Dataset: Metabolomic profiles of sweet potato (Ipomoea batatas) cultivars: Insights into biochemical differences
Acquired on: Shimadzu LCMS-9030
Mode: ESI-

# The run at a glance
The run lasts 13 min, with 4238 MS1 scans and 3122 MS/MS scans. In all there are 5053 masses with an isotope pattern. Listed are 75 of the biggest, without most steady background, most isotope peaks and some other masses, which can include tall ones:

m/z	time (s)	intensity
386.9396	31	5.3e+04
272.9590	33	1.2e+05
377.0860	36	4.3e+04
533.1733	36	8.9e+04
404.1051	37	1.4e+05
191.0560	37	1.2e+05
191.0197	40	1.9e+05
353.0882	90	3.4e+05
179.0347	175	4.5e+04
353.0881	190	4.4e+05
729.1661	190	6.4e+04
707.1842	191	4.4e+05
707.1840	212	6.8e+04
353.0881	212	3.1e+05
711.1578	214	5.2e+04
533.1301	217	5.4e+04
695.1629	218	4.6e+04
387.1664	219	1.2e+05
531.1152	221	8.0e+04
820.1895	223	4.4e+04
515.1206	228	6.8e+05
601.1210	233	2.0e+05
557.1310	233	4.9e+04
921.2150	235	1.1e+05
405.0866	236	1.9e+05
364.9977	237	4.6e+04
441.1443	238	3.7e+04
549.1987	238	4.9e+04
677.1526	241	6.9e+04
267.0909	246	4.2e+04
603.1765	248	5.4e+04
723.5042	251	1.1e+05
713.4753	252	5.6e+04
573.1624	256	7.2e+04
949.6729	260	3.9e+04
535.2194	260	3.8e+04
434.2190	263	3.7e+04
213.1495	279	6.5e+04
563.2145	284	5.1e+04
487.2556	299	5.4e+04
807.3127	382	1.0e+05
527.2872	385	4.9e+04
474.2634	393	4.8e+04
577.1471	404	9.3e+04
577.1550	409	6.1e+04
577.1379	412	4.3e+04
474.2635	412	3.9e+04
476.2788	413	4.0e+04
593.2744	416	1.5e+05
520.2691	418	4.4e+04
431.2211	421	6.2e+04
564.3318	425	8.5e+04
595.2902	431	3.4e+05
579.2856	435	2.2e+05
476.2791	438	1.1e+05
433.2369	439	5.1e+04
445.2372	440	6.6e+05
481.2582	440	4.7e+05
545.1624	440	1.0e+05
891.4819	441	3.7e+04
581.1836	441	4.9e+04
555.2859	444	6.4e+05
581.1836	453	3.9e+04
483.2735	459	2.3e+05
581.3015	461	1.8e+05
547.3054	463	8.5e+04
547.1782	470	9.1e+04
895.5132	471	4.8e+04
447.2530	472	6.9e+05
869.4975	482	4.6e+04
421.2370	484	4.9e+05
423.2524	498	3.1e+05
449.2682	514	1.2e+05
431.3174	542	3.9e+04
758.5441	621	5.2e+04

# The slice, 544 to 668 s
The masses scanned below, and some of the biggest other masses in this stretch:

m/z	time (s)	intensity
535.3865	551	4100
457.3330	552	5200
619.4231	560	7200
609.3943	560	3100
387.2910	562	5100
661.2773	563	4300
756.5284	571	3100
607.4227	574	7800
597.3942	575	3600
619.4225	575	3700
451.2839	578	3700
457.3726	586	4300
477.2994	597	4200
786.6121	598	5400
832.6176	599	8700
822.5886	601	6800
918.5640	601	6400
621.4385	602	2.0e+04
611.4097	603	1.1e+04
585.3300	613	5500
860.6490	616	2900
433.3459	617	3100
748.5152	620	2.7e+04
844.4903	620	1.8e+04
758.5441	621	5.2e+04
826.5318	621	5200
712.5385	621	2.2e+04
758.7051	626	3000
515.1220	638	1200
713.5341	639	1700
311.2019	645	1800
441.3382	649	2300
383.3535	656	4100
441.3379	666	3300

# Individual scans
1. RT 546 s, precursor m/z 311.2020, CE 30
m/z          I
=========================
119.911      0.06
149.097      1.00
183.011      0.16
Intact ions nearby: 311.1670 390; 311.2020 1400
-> Likely formula C21H28O2 ([M-H]-, ion C21H27O2-). Likely class: Benzene and substituted derivatives.
Peak assignments:
149.097 C10H13O-

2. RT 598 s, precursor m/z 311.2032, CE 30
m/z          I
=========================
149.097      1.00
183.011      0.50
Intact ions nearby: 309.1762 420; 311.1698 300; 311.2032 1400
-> Likely formula C21H28O2 ([M-H]-, ion C21H27O2-).
Peak assignments:
149.097 C10H13O-
Candidates for C21H28O2 [M-H]-, with the chance of each:
10% 2-[(3,5-diethyl-2-hydroxyphenyl)methyl]-4,6-diethylphenol, CCc1cc(CC)c(O)c(Cc2cc(CC)cc(CC)c2O)c1
7% Cc1cc(Cc2cc(C)c(C(C)C)cc2O)c(O)cc1C(C)C
6% 2-tert-butyl-6-[(3-tert-butyl-2-hydroxyphenyl)methyl]phenol, CC(C)(C)c1cccc(Cc2cccc(C(C)(C)C)c2O)c1O
6% 4-tert-butyl-2-[(5-tert-butyl-2-hydroxyphenyl)methyl]phenol, CC(C)(C)c1ccc(O)c(Cc2cc(C(C)(C)C)ccc2O)c1
71% not listed

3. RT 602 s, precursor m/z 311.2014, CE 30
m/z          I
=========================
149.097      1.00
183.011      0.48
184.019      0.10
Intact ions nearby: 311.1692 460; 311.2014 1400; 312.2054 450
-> Likely formula C21H28O2 ([M-H]-, ion C21H27O2-).
Peak assignments:
149.097 C10H13O-
Candidates for C21H28O2 [M-H]-, with the chance of each:
11% 4-tert-butyl-2-[(5-tert-butyl-2-hydroxyphenyl)methyl]phenol, CC(C)(C)c1ccc(O)c(Cc2cc(C(C)(C)C)ccc2O)c1
9% Cc1ccc(C(C)C)c(O)c1Cc1c(C)ccc(C(C)C)c1O
5% 2-tert-butyl-6-[(3-tert-butyl-2-hydroxyphenyl)methyl]phenol, CC(C)(C)c1cccc(Cc2cccc(C(C)(C)C)c2O)c1O
4% 4-butan-2-yl-2-[(5-butan-2-yl-2-hydroxyphenyl)methyl]phenol, CCC(C)c1ccc(O)c(Cc2cc(C(C)CC)ccc2O)c1
3% Cc1cc(Cc2cc(C)c(C(C)C)cc2O)c(O)cc1C(C)C
68% not listed

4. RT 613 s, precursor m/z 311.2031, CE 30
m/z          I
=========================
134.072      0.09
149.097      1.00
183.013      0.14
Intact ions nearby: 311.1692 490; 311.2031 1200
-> Likely formula C21H28O2 ([M-H]-, ion C21H27O2-).
Peak assignments:
149.097 C10H13O-
Candidates for C21H28O2 [M-H]-, with the chance of each:
13% 2-[(3,5-diethyl-2-hydroxyphenyl)methyl]-4,6-diethylphenol, CCc1cc(CC)c(O)c(Cc2cc(CC)cc(CC)c2O)c1
6% 4-tert-butyl-2-[(5-tert-butyl-2-hydroxyphenyl)methyl]phenol, CC(C)(C)c1ccc(O)c(Cc2cc(C(C)(C)C)ccc2O)c1
5% Cc1ccc(C(C)C)c(O)c1Cc1c(C)ccc(C(C)C)c1O
76% not listed

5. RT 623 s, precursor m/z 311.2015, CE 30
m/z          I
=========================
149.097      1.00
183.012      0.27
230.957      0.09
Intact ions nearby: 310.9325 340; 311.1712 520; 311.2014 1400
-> Likely formula C21H28O2 ([M-H]-, ion C21H27O2-).
Peak assignments:
149.097 C10H13O-

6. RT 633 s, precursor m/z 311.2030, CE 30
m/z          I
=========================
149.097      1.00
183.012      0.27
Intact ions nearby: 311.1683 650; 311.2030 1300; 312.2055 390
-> Likely formula C21H28O2 ([M-H]-, ion C21H27O2-).
Peak assignments:
149.097 C10H13O-
Candidates for C21H28O2 [M-H]-, with the chance of each:
10% 2-[(3,5-diethyl-2-hydroxyphenyl)methyl]-4,6-diethylphenol, CCc1cc(CC)c(O)c(Cc2cc(CC)cc(CC)c2O)c1
7% Cc1cc(Cc2cc(C)c(C(C)C)cc2O)c(O)cc1C(C)C
6% 2-tert-butyl-6-[(3-tert-butyl-2-hydroxyphenyl)methyl]phenol, CC(C)(C)c1cccc(Cc2cccc(C(C)(C)C)c2O)c1O
6% 4-tert-butyl-2-[(5-tert-butyl-2-hydroxyphenyl)methyl]phenol, CC(C)(C)c1ccc(O)c(Cc2cc(C(C)(C)C)ccc2O)c1
71% not listed

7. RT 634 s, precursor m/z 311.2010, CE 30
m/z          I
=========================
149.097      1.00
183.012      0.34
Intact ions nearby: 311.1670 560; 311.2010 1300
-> Likely formula C21H28O2 ([M-H]-, ion C21H27O2-). Likely class: Benzene and substituted derivatives.
Peak assignments:
149.097 C10H13O-
Candidates for C21H28O2 [M-H]-, with the chance of each:
10% 2-[(3,5-diethyl-2-hydroxyphenyl)methyl]-4,6-diethylphenol, CCc1cc(CC)c(O)c(Cc2cc(CC)cc(CC)c2O)c1
7% Cc1cc(Cc2cc(C)c(C(C)C)cc2O)c(O)cc1C(C)C
6% 2-tert-butyl-6-[(3-tert-butyl-2-hydroxyphenyl)methyl]phenol, CC(C)(C)c1cccc(Cc2cccc(C(C)(C)C)c2O)c1O
6% 4-tert-butyl-2-[(5-tert-butyl-2-hydroxyphenyl)methyl]phenol, CC(C)(C)c1ccc(O)c(Cc2cc(C(C)(C)C)ccc2O)c1
71% not listed

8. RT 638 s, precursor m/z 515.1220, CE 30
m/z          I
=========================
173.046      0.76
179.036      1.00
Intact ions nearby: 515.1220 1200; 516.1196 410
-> The ion is C25H23O12-. A better scan would help confirm this.

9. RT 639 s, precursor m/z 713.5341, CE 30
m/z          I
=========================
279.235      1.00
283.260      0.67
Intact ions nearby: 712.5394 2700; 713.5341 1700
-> Tentative composition C44H73O7-. A better scan would help confirm this.

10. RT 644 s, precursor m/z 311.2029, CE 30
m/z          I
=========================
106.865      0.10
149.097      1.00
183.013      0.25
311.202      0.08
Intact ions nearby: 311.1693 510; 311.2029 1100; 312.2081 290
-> Likely formula C21H28O2 ([M-H]-, ion C21H27O2-).
Peak assignments:
311.202 precursor
149.097 C10H13O-
Candidates for C21H28O2 [M-H]-, with the chance of each:
11% dydrogesterone, CC(=O)C1CCC2C3C=CC4=CC(=O)CCC4(C)C3CCC12C
89% not listed

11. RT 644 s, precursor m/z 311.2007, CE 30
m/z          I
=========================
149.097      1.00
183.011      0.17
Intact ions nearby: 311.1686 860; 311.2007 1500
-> Likely formula C21H28O2 ([M-H]-, ion C21H27O2-).
Peak assignments:
149.097 C10H13O-
Candidates for C21H28O2 [M-H]-, with the chance of each:
10% 2-[(3,5-diethyl-2-hydroxyphenyl)methyl]-4,6-diethylphenol, CCc1cc(CC)c(O)c(Cc2cc(CC)cc(CC)c2O)c1
7% Cc1cc(Cc2cc(C)c(C(C)C)cc2O)c(O)cc1C(C)C
6% 2-tert-butyl-6-[(3-tert-butyl-2-hydroxyphenyl)methyl]phenol, CC(C)(C)c1cccc(Cc2cccc(C(C)(C)C)c2O)c1O
6% 4-tert-butyl-2-[(5-tert-butyl-2-hydroxyphenyl)methyl]phenol, CC(C)(C)c1ccc(O)c(Cc2cc(C(C)(C)C)ccc2O)c1
71% not listed

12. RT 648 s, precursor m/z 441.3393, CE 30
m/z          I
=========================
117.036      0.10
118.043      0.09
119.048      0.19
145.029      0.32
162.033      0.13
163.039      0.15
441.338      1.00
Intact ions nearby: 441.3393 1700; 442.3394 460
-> Likely formula C29H46O3 ([M-H]-, ion C29H45O3-).
Peak assignments:
441.338 precursor
162.033 C9H6O3-•
145.029 C9H5O2-
118.043 C8H6O-•
Candidates for C29H46O3 [M-H]-, with the chance of each:
12% CCCCCCCCC=CCCCCCCCCCCOC(=O)C=Cc1ccc(O)cc1 (in silico)
88% not listed

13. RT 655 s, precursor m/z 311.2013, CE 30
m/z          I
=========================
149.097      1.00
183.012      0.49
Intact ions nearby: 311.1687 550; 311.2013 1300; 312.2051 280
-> Likely formula C21H28O2 ([M-H]-, ion C21H27O2-).
Peak assignments:
149.097 C10H13O-
Candidates for C21H28O2 [M-H]-, with the chance of each:
10% 2-[(3,5-diethyl-2-hydroxyphenyl)methyl]-4,6-diethylphenol, CCc1cc(CC)c(O)c(Cc2cc(CC)cc(CC)c2O)c1
7% Cc1cc(Cc2cc(C)c(C(C)C)cc2O)c(O)cc1C(C)C
6% 2-tert-butyl-6-[(3-tert-butyl-2-hydroxyphenyl)methyl]phenol, CC(C)(C)c1cccc(Cc2cccc(C(C)(C)C)c2O)c1O
6% 4-tert-butyl-2-[(5-tert-butyl-2-hydroxyphenyl)methyl]phenol, CC(C)(C)c1ccc(O)c(Cc2cc(C(C)(C)C)ccc2O)c1
71% not listed

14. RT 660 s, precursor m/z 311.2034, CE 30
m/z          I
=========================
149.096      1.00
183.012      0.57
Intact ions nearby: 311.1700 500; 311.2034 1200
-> Likely formula C21H28O2 ([M-H]-, ion C21H27O2-). Likely class: Benzene and substituted derivatives.
Peak assignments:
149.096 C10H13O-
Candidates for C21H28O2 [M-H]-, with the chance of each:
10% 2-[(3,5-diethyl-2-hydroxyphenyl)methyl]-4,6-diethylphenol, CCc1cc(CC)c(O)c(Cc2cc(CC)cc(CC)c2O)c1
7% Cc1cc(Cc2cc(C)c(C(C)C)cc2O)c(O)cc1C(C)C
6% 2-tert-butyl-6-[(3-tert-butyl-2-hydroxyphenyl)methyl]phenol, CC(C)(C)c1cccc(Cc2cccc(C(C)(C)C)c2O)c1O
6% 4-tert-butyl-2-[(5-tert-butyl-2-hydroxyphenyl)methyl]phenol, CC(C)(C)c1ccc(O)c(Cc2cc(C(C)(C)C)ccc2O)c1
71% not listed

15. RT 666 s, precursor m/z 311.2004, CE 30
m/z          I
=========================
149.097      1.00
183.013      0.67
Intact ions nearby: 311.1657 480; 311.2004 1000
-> Likely formula C21H28O2 ([M-H]-, ion C21H27O2-).
Peak assignments:
149.097 C10H13O-
Candidates for C21H28O2 [M-H]-, with the chance of each:
10% 2-[(3,5-diethyl-2-hydroxyphenyl)methyl]-4,6-diethylphenol, CCc1cc(CC)c(O)c(Cc2cc(CC)cc(CC)c2O)c1
7% Cc1cc(Cc2cc(C)c(C(C)C)cc2O)c(O)cc1C(C)C
6% 2-tert-butyl-6-[(3-tert-butyl-2-hydroxyphenyl)methyl]phenol, CC(C)(C)c1cccc(Cc2cccc(C(C)(C)C)c2O)c1O
6% 4-tert-butyl-2-[(5-tert-butyl-2-hydroxyphenyl)methyl]phenol, CC(C)(C)c1ccc(O)c(Cc2cc(C(C)(C)C)ccc2O)c1
71% not listed

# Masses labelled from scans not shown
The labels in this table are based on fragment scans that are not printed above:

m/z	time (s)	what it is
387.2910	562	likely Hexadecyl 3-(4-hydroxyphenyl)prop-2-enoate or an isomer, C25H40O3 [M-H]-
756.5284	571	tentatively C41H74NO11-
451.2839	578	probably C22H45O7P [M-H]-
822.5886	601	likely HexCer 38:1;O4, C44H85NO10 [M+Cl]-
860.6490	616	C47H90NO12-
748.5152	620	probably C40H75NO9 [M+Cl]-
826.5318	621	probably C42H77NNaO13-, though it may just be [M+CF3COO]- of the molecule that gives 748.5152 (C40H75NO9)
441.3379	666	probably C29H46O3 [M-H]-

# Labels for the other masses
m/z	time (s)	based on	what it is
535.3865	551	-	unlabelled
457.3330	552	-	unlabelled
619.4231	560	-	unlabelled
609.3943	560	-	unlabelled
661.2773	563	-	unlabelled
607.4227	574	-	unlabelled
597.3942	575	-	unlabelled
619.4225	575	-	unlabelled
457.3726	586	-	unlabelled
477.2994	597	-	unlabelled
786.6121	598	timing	probably [M-H]- of the molecule that gives 822.5886 (likely HexCer 38:1;O4)
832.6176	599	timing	probably [M+HCOO]- of the molecule that gives 822.5886 (likely HexCer 38:1;O4)
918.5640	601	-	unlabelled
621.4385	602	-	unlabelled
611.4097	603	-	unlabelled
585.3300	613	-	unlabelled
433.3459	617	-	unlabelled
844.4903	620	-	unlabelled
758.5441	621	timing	probably [M+HCOO]- of the molecule that gives 748.5152 (C40H75NO9)
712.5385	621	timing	probably [M-H]- of the molecule that gives 748.5152 (C40H75NO9)
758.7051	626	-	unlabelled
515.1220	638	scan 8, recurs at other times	probably C25H23O12- (perhaps background, or a peak's tail)
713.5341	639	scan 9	tentatively C44H73O7-
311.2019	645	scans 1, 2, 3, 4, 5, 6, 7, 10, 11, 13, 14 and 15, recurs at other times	probably C21H28O2 [M-H]- (perhaps background, or a peak's tail)
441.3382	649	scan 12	probably C29H46O3 [M-H]-
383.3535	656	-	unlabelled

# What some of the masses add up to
- At 601 s, 3 masses probably come from one molecule, likely HexCer 38:1;O4 (C44H85NO10): 822.5886 [M+Cl]-, 786.6121 [M-H]- and 832.6176 [M+HCOO]-.
- At 620 s, 3 masses probably come from one molecule, C40H75NO9: 748.5152 [M+Cl]-, 712.5385 [M-H]- and 758.5441 [M+HCOO]-.